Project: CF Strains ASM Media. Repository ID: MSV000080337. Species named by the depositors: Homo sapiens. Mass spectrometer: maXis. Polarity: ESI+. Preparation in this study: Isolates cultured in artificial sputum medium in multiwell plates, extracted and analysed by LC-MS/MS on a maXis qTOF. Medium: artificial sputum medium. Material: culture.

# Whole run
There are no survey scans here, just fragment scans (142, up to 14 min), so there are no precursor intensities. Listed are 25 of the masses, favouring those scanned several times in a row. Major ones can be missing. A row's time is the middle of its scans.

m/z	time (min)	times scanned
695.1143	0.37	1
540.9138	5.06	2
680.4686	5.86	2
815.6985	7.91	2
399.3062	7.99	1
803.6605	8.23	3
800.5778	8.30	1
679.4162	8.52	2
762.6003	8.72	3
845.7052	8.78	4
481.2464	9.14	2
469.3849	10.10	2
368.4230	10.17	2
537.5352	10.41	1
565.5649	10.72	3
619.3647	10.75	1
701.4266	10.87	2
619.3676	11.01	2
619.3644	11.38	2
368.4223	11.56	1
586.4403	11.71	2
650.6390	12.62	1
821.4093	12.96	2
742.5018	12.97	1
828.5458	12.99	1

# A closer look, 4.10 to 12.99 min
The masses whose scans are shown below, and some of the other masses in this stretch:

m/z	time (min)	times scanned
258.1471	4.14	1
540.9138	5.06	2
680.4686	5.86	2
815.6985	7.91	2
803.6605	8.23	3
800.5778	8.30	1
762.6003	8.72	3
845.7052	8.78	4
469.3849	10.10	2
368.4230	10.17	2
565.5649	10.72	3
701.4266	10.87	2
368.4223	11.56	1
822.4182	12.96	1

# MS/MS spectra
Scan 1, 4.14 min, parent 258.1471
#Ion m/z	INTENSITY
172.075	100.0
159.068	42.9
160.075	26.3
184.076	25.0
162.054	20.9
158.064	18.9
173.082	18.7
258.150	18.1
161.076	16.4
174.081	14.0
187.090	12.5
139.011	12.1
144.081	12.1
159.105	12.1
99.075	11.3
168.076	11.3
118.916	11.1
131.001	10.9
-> Tentative composition C16H20NO2+. Class: Quinolines and derivatives.

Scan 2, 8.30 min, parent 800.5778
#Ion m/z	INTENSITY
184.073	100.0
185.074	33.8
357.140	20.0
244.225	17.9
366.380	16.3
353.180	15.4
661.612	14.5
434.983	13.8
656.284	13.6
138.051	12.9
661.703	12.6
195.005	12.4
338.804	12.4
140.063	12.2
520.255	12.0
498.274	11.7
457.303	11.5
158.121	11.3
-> A weak lead: PC 36:3;O, C44H82NO9P, [M+H]+.

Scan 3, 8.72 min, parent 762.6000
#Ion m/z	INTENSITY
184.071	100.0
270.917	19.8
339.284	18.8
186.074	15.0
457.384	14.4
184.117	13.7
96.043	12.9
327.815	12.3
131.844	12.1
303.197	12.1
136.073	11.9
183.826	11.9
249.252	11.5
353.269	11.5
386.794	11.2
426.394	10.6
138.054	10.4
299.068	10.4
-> Tentative composition C42H85NO8P+.

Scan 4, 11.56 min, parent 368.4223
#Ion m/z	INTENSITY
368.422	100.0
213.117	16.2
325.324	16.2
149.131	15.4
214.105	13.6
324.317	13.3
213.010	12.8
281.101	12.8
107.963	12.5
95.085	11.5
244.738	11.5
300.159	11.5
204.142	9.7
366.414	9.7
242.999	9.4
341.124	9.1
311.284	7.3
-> Tentative composition C25H54N+. A better scan would help confirm this.

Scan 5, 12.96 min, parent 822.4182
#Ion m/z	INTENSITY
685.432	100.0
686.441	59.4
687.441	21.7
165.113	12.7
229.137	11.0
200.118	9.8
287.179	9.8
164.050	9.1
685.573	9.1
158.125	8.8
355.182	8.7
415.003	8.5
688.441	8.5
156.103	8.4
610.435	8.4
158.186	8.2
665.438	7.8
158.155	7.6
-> Small ions: 158.155 C9H20NO+, 156.103 C8H14NO2+. No confident formula. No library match.

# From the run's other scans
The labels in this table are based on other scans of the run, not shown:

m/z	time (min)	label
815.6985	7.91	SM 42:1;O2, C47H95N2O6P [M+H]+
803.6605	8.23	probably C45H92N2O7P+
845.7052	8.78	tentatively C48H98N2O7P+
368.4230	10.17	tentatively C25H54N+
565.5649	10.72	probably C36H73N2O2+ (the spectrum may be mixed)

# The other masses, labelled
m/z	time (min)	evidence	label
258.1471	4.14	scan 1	tentatively C16H20NO2+
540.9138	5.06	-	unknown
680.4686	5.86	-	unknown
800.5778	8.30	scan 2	tentatively PC 36:3;O, C44H82NO9P [M+H]+
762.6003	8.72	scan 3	tentatively C42H85NO8P+
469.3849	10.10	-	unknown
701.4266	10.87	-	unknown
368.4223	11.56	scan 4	tentatively C25H54N+
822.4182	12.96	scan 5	unknown